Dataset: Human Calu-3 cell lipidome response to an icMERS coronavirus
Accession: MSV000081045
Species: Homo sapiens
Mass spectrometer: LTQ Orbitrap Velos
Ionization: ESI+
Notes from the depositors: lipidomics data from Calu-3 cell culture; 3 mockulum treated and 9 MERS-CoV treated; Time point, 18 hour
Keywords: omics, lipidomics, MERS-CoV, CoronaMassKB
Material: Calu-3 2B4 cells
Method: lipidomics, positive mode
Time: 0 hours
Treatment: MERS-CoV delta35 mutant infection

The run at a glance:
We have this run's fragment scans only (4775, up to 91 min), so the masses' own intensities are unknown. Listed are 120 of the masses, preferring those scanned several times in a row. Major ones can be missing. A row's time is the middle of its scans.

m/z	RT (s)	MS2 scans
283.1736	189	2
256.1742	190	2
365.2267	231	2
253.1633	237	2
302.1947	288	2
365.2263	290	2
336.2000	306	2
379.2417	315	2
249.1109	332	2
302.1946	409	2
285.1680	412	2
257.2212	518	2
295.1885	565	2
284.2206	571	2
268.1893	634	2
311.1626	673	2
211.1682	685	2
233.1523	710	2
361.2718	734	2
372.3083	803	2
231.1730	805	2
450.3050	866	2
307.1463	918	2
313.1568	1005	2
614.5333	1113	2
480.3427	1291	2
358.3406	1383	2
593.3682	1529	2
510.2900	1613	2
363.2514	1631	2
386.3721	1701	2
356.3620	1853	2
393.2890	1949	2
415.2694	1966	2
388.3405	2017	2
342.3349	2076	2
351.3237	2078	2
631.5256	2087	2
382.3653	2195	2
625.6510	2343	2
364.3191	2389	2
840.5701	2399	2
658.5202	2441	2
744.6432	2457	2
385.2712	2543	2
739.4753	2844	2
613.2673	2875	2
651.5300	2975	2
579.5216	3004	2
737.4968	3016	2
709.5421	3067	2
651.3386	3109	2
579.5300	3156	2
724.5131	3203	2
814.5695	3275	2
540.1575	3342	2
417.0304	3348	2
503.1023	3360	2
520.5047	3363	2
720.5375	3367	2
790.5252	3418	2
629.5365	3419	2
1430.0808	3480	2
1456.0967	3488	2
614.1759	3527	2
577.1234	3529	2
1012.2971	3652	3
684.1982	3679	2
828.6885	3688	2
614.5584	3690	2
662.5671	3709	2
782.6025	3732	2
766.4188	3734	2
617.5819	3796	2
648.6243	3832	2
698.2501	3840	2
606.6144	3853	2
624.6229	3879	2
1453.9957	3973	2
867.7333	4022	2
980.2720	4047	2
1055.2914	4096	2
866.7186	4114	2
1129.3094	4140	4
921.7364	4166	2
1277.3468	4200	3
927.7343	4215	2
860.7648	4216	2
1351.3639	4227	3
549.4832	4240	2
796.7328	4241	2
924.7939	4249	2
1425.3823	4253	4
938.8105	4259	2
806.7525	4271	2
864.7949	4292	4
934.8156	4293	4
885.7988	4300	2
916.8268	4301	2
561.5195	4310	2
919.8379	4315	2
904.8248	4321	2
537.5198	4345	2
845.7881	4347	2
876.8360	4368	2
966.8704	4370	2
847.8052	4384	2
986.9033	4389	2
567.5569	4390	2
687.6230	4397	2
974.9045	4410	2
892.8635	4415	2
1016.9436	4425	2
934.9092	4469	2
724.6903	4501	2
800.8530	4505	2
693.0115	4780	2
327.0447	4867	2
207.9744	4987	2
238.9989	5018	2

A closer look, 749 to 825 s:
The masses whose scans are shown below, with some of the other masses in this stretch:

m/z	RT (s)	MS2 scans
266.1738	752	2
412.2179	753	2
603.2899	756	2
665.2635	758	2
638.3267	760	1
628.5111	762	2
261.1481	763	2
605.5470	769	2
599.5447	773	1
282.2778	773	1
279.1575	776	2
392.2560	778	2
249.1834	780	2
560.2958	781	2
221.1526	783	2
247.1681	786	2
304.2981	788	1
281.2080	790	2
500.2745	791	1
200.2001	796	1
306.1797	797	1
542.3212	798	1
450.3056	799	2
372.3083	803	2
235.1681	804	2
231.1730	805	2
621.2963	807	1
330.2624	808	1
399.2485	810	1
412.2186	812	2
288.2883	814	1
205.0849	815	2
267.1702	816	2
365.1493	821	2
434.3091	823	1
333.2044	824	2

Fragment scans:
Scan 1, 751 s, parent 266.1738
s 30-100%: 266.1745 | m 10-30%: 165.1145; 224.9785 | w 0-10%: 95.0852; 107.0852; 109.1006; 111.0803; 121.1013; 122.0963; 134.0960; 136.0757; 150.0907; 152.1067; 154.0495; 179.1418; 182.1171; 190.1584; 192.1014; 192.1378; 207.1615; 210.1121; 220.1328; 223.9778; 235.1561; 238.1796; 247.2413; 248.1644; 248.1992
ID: Ion C15H24NO3+, likely [M+H]+ of C15H23NO3; structure open.
Peak assignments:
- 95.0852 C7H11+
- 107.0852 C8H11+
- 109.1006 C8H13+
- 111.0803 C7H11O+
- 121.1013 C9H13+
- 122.0963 C8H12N+
- 134.0960 C9H12N+
- 136.0757 C8H10NO+
- 150.0907 C9H12NO+
- 152.1067 C9H14NO+
- 154.0495 C7H8NO3+
- 165.1145 C10H15NO+•
- 179.1418 C12H19O+
- 182.1171 C10H16NO2+
- 190.1584 C13H20N+
- 192.1014 C11H14NO2+
- 192.1378 C12H18NO+
- 207.1615 C13H21NO+•
- 210.1121 C11H16NO3+
- 220.1328 C13H18NO2+
- 238.1796 C14H24NO2+
- 248.1644 C15H22NO2+
- 266.1745 precursor

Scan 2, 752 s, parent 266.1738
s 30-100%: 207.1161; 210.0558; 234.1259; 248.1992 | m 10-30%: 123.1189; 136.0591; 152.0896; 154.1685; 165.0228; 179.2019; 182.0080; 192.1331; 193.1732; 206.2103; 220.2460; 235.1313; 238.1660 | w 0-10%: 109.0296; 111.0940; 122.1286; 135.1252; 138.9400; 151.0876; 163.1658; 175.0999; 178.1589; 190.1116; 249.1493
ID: Ion formula probably C15H24NO3+. Much of the strong signal is not assigned to this ion.

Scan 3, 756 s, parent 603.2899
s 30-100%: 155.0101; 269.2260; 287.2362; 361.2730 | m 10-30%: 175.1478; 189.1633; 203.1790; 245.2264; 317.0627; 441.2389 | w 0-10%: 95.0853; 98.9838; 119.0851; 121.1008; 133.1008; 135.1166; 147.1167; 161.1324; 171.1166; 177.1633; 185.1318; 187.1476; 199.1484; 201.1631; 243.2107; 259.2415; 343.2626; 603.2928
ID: Ion formula probably C29H48O11P+.
Peak assignments:
- 98.9838 H4O4P+
- 133.1008 C10H13+
- 155.0101 C3H8O5P+
- 161.1324 C12H17+
- 175.1478 C13H19+
- 185.1318 C14H17+
- 187.1476 C14H19+
- 189.1633 C14H21+
- 203.1790 C15H23+
- 245.2264 C18H29+
- 259.2415 C19H31+
- 269.2260 C20H29+
- 287.2362 C20H31O+
- 317.0627 C9H18O10P+
- 361.2730 C23H37O3+
- 441.2389 C23H38O6P+
- 603.2928 precursor

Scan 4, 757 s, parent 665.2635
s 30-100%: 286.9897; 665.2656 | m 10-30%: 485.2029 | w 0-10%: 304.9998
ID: Mass differences fit C6H12O6 to 485.2029. Candidate ion formulas, none certain: C33H42N2NaO11+, score 0.13. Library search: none.

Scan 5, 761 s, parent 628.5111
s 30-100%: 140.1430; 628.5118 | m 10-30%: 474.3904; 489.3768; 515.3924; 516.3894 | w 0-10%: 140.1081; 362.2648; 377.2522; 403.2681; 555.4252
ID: Candidate ion formulas, none certain: C36H70NO7+, score 0.79. Under C36H70NO7+: assigned product ions: 555.4252 C32H59O7+, 516.3894 C28H54NO7+, 515.3924 C29H55O7+, 489.3768 C27H53O7+, 403.2681 C21H39O7+, 377.2522 C19H37O7+, 140.1430 C9H18N+. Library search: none.

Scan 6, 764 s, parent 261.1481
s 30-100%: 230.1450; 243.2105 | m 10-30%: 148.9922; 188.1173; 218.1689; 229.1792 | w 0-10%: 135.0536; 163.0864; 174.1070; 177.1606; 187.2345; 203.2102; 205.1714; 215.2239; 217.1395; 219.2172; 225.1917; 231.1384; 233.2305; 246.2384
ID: Ion formula probably C16H21O3+. This scan alone may not settle the call. Much of the strong signal is not assigned to this ion.

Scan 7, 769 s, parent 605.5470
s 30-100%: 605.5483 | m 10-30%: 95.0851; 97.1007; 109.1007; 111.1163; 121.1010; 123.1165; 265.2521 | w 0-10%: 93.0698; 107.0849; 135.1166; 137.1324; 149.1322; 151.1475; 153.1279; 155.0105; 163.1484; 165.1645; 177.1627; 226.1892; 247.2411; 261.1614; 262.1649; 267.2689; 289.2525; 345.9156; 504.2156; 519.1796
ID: Ion C39H73O4+, likely [M+H-H2O]+ of C39H74O5; structure open. Class: Glycerolipids.
Peak assignments:
- 93.0698 C7H9+
- 95.0851 C7H11+
- 97.1007 C7H13+
- 107.0849 C8H11+
- 109.1007 C8H13+
- 111.1163 C8H15+
- 121.1010 C9H13+
- 123.1165 C9H15+
- 135.1166 C10H15+
- 137.1324 C10H17+
- 149.1322 C11H17+
- 151.1475 C11H19+
- 153.1279 C10H17O+
- 163.1484 C12H19+
- 177.1627 C13H21+
- 247.2411 C18H31+
- 265.2521 C18H33O+
- 267.2689 C18H35O+
- 289.2525 C20H33O+
- 605.5483 precursor

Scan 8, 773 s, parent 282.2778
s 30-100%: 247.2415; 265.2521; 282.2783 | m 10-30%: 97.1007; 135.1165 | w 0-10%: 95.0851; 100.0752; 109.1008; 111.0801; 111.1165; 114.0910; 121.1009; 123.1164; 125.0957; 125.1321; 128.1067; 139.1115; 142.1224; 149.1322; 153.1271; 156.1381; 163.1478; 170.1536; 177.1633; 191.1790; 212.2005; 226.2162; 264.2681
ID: [M+H]+ of FA 18:1 amide, C18H35NO; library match, given at the level the spectrum supports. Compound class: fatty acid amide.
Peak assignments:
- 95.0851 C7H11+
- 97.1007 C7H13+
- 100.0752 C5H10NO+
- 109.1008 C8H13+
- 111.0801 C7H11O+
- 111.1165 C8H15+
- 114.0910 C6H12NO+
- 121.1009 C9H13+
- 123.1164 C9H15+
- 125.0957 C8H13O+
- 125.1321 C9H17+
- 128.1067 C7H14NO+
- 135.1165 C10H15+
- 139.1115 C9H15O+
- 142.1224 C8H16NO+
- 149.1322 C11H17+
- 153.1271 C10H17O+
- 156.1381 C9H18NO+
- 170.1536 C10H20NO+
- 212.2005 C13H26NO+
- 226.2162 C14H28NO+
- 247.2415 C18H31+
- 265.2521 C18H33O+
- 282.2783 precursor

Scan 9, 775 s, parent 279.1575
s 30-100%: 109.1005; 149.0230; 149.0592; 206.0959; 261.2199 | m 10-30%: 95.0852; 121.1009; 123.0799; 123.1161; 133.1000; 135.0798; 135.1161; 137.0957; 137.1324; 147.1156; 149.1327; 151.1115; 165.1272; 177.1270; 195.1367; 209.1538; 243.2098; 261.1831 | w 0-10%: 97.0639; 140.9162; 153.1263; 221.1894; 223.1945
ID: Ion C16H23O4+, likely [M+H]+ of C16H22O4; structure open. Class: Benzene and substituted derivatives.
Ranked candidates for C16H22O4 [M+H]+:
- 20% Dibutyl phthalate, CCCCOC(=O)c1ccccc1C(=O)OCCCC
- 8% Diisobutyl phthalate, CC(C)COC(=O)c1ccccc1C(=O)OCC(C)C
- 4% Octyl hydrogen phthalate, CCCCCCCCOC(=O)c1ccccc1C(=O)O
- 3% MEHP, CCCCC(CC)COC(=O)c1ccccc1C(=O)O
- 3% di-sec-butyl phthalate, CCC(C)OC(=O)c1ccccc1C(=O)OC(C)CC
- 62% none of these
Peak assignments:
- 95.0852 C7H11+
- 97.0639 C6H9O+
- 109.1005 C8H13+
- 121.1009 C9H13+
- 123.0799 C8H11O+
- 123.1161 C9H15+
- 133.1000 C10H13+
- 135.0798 C9H11O+
- 135.1161 C10H15+
- 137.0957 C9H13O+
- 137.1324 C10H17+
- 147.1156 C11H15+
- 149.0230 C8H5O3+
- 149.0592 C9H9O2+
- 149.1327 C11H17+
- 151.1115 C10H15O+
- 153.1263 C10H17O+
- 165.1272 C11H17O+
- 177.1270 C12H17O+
- 195.1367 C12H19O2+
- 209.1538 C13H21O2+

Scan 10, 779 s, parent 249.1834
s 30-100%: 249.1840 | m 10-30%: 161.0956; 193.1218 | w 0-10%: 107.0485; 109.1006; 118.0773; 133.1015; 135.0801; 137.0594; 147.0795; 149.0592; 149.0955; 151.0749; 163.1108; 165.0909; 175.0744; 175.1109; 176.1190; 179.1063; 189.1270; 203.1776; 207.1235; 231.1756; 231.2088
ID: Composition C16H25O2+; not identified further.
Peak assignments:
- 109.1006 C8H13+
- 135.0801 C9H11O+
- 137.0594 C8H9O2+
- 147.0795 C10H11O+
- 149.0592 C9H9O2+
- 149.0955 C10H13O+
- 151.0749 C9H11O2+
- 161.0956 C11H13O+
- 165.0909 C10H13O2+
- 175.1109 C12H15O+
- 179.1063 C11H15O2+
- 189.1270 C13H17O+
- 193.1218 C12H17O2+
- 249.1840 precursor

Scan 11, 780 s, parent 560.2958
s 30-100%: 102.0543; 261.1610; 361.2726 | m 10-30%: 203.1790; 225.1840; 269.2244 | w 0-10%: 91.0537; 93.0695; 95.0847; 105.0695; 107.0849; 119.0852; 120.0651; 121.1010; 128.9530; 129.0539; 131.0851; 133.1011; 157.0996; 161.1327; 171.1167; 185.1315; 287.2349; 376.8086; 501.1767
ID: Fragments with one fitting formula: 133.1011 C10H13+, 121.1010 C9H13+, 119.0852 C9H11+, 107.0849 C8H11+, 105.0695 C8H9+, 102.0543 C4H8NO2+, 95.0847 C7H11+, 91.0537 C7H7+. Candidate ion formulas, none certain: C27H47NO9P+, score 0.50. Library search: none.

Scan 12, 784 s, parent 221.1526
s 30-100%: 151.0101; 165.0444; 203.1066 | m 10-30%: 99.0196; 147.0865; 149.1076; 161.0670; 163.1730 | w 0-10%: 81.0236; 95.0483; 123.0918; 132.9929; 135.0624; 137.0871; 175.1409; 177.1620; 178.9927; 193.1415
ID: Ion formula probably C14H21O2+. This scan alone may not settle the call. Much of the strong signal is not assigned to this ion.

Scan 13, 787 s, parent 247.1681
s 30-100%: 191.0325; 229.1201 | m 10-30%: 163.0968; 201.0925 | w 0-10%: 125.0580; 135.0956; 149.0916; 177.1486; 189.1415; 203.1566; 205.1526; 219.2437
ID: Composition C16H23O2+; not identified further. This scan alone may not settle the call. Much of the strong signal is not assigned to this ion.

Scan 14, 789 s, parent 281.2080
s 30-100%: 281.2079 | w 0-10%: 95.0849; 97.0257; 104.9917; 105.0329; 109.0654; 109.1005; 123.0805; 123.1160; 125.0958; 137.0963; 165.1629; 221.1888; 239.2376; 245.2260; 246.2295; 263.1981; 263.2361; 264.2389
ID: Mass differences fit H2O to 263.1981, C2H4O2 to 221.1888. Formula: undetermined. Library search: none.

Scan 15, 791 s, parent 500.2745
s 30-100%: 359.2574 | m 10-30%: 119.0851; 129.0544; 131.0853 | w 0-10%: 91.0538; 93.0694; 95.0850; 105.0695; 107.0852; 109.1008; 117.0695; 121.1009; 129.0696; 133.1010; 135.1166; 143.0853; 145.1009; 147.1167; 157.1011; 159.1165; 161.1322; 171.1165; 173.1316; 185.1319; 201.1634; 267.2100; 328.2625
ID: [M+H]+ of LPE 20:5, C25H42NO7P (rule-based lipid annotation). Double-bond position and branching are not determined.
Peak assignments:
- 91.0538 C7H7+
- 93.0694 C7H9+
- 95.0850 C7H11+
- 105.0695 C8H9+
- 107.0852 C8H11+
- 109.1008 C8H13+
- 117.0695 C9H9+
- 119.0851 C9H11+
- 121.1009 C9H13+
- 129.0544 C6H9O3+
- 131.0853 C10H11+
- 133.1010 C10H13+
- 135.1166 C10H15+
- 145.1009 C11H13+
- 147.1167 C11H15+
- 157.1011 C12H13+
- 159.1165 C12H15+
- 173.1316 C13H17+
- 201.1634 C15H21+
- 328.2625 C22H34NO+
- 359.2574 C23H35O3+

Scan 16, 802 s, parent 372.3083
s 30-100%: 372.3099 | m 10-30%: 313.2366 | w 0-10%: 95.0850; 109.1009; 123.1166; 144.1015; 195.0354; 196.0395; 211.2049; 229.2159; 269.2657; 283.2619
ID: Composition C21H42NO4+; not identified further. Class: Fatty Acyls.
Peak assignments:
- 95.0850 C7H11+
- 109.1009 C8H13+
- 144.1015 C7H14NO2+
- 211.2049 C14H27O+
- 229.2159 C14H29O2+
- 283.2619 C18H35O2+
- 313.2366 C18H33O4+
- 372.3099 precursor

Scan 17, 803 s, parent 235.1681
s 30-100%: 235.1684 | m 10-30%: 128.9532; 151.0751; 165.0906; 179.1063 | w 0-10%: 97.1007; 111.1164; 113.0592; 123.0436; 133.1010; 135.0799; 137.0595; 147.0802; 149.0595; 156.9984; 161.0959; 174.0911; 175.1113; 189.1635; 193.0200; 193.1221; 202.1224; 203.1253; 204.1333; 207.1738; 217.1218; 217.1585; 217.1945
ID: Ion C15H23O2+, likely [M+H]+ of C15H22O2; structure open.
Peak assignments:
- 97.1007 C7H13+
- 111.1164 C8H15+
- 113.0592 C6H9O2+
- 123.0436 C7H7O2+
- 133.1010 C10H13+
- 135.0799 C9H11O+
- 137.0595 C8H9O2+
- 147.0802 C10H11O+
- 149.0595 C9H9O2+
- 151.0751 C9H11O2+
- 161.0959 C11H13O+
- 165.0906 C10H13O2+
- 175.1113 C12H15O+
- 179.1063 C11H15O2+
- 189.1635 C14H21+
- 193.1221 C12H17O2+
- 207.1738 C14H23O+
- 217.1585 C15H21O+
- 235.1684 precursor

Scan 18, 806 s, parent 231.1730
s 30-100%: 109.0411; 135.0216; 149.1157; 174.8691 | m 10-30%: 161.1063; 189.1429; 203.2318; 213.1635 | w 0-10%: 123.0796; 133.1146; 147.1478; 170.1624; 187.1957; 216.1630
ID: Composition C16H23O+; not identified further. This scan alone may not settle the call. Much of the strong signal is not assigned to this ion.

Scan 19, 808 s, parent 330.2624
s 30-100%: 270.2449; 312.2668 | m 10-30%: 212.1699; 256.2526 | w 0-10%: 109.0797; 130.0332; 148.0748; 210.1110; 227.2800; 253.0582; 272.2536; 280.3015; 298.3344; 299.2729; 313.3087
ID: Ion formula probably C18H36NO4+.

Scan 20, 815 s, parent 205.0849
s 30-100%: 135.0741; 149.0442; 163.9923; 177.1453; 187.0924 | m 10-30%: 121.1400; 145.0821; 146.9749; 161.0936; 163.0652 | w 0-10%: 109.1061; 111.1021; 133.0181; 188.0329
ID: Ion formula probably C12H13O3+. This scan alone may not settle the call. Much of the strong signal is not assigned to this ion.

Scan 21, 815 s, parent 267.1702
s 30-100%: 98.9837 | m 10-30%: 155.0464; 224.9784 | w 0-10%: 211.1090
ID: Likely Tributyl phosphate, CCCCOP(=O)(OCCCC)OCCCC (C12H27O4P, [M+H]+). Class: Organic phosphoric acids and derivatives.
Ranked candidates for C12H27O4P [M+H]+:
- 89% Tributyl phosphate, CCCCOP(=O)(OCCCC)OCCCC
- 11% none of these
Peak assignments:
- 98.9837 H4O4P+
- 155.0464 C4H12O4P+
- 211.1090 C8H20O4P+

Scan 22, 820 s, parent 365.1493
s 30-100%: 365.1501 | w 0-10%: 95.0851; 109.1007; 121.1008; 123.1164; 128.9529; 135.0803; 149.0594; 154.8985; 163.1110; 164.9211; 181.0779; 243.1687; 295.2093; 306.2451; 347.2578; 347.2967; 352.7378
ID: Fragments with one fitting formula: 135.0803 C9H11O+, 123.1164 C9H15+, 121.1008 C9H13+, 109.1007 C8H13+, 95.0851 C7H11+. Candidate ion formulas, none certain: C19H26O5P+, score 0.14. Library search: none.

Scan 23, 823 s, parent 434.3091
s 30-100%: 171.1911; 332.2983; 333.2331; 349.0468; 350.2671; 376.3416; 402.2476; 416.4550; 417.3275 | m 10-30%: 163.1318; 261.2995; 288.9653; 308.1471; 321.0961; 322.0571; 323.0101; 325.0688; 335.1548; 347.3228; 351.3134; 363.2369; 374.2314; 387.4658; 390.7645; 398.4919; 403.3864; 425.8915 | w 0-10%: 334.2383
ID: Fragments with one fitting formula: 163.1318 C8H19O3+. Formula: undetermined. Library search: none.

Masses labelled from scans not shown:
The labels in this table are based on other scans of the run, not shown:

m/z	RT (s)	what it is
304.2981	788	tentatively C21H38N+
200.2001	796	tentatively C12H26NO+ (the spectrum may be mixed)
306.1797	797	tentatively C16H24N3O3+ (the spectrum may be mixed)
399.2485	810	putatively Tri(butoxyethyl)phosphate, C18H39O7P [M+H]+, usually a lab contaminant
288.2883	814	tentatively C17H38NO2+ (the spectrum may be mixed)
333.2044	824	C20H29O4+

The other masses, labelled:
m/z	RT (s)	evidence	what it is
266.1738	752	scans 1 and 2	probably C15H23NO3 [M+H]+
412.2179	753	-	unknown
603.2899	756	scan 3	tentatively C29H48O11P+
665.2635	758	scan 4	unknown
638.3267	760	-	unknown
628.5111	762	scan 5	unknown
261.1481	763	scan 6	tentatively C16H21O3+ (the spectrum may be mixed)
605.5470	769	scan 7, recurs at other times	probably C39H74O5 [M+H-H2O]+ (perhaps background, or a peak's tail)
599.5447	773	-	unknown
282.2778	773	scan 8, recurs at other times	putatively FA 18:1 amide, C18H35NO [M+H]+, usually a lab contaminant (perhaps background, or a peak's tail)
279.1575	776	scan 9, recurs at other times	probably C16H22O4 [M+H]+ (perhaps background, or a peak's tail)
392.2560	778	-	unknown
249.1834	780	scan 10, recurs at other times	C16H25O2+ (perhaps background, or a peak's tail)
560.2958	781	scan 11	unknown
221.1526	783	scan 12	tentatively C14H21O2+ (the spectrum may be mixed)
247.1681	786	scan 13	probably C16H23O2+ (the spectrum may be mixed)
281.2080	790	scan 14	unknown
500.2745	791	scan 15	LPE 20:5, C25H42NO7P [M+H]+
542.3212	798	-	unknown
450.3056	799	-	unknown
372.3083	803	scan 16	C21H42NO4+
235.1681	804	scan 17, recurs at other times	probably C15H22O2 [M+H]+ (perhaps background, or a peak's tail)
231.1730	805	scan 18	probably C16H23O+ (the spectrum may be mixed)
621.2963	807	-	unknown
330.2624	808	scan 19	tentatively C18H36NO4+
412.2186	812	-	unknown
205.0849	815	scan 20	tentatively C12H13O3+ (the spectrum may be mixed)
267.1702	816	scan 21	likely Tributyl phosphate, C12H27O4P [M+H]+, usually a lab contaminant
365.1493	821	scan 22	unknown
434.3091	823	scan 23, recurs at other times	unknown (perhaps background, or a peak's tail)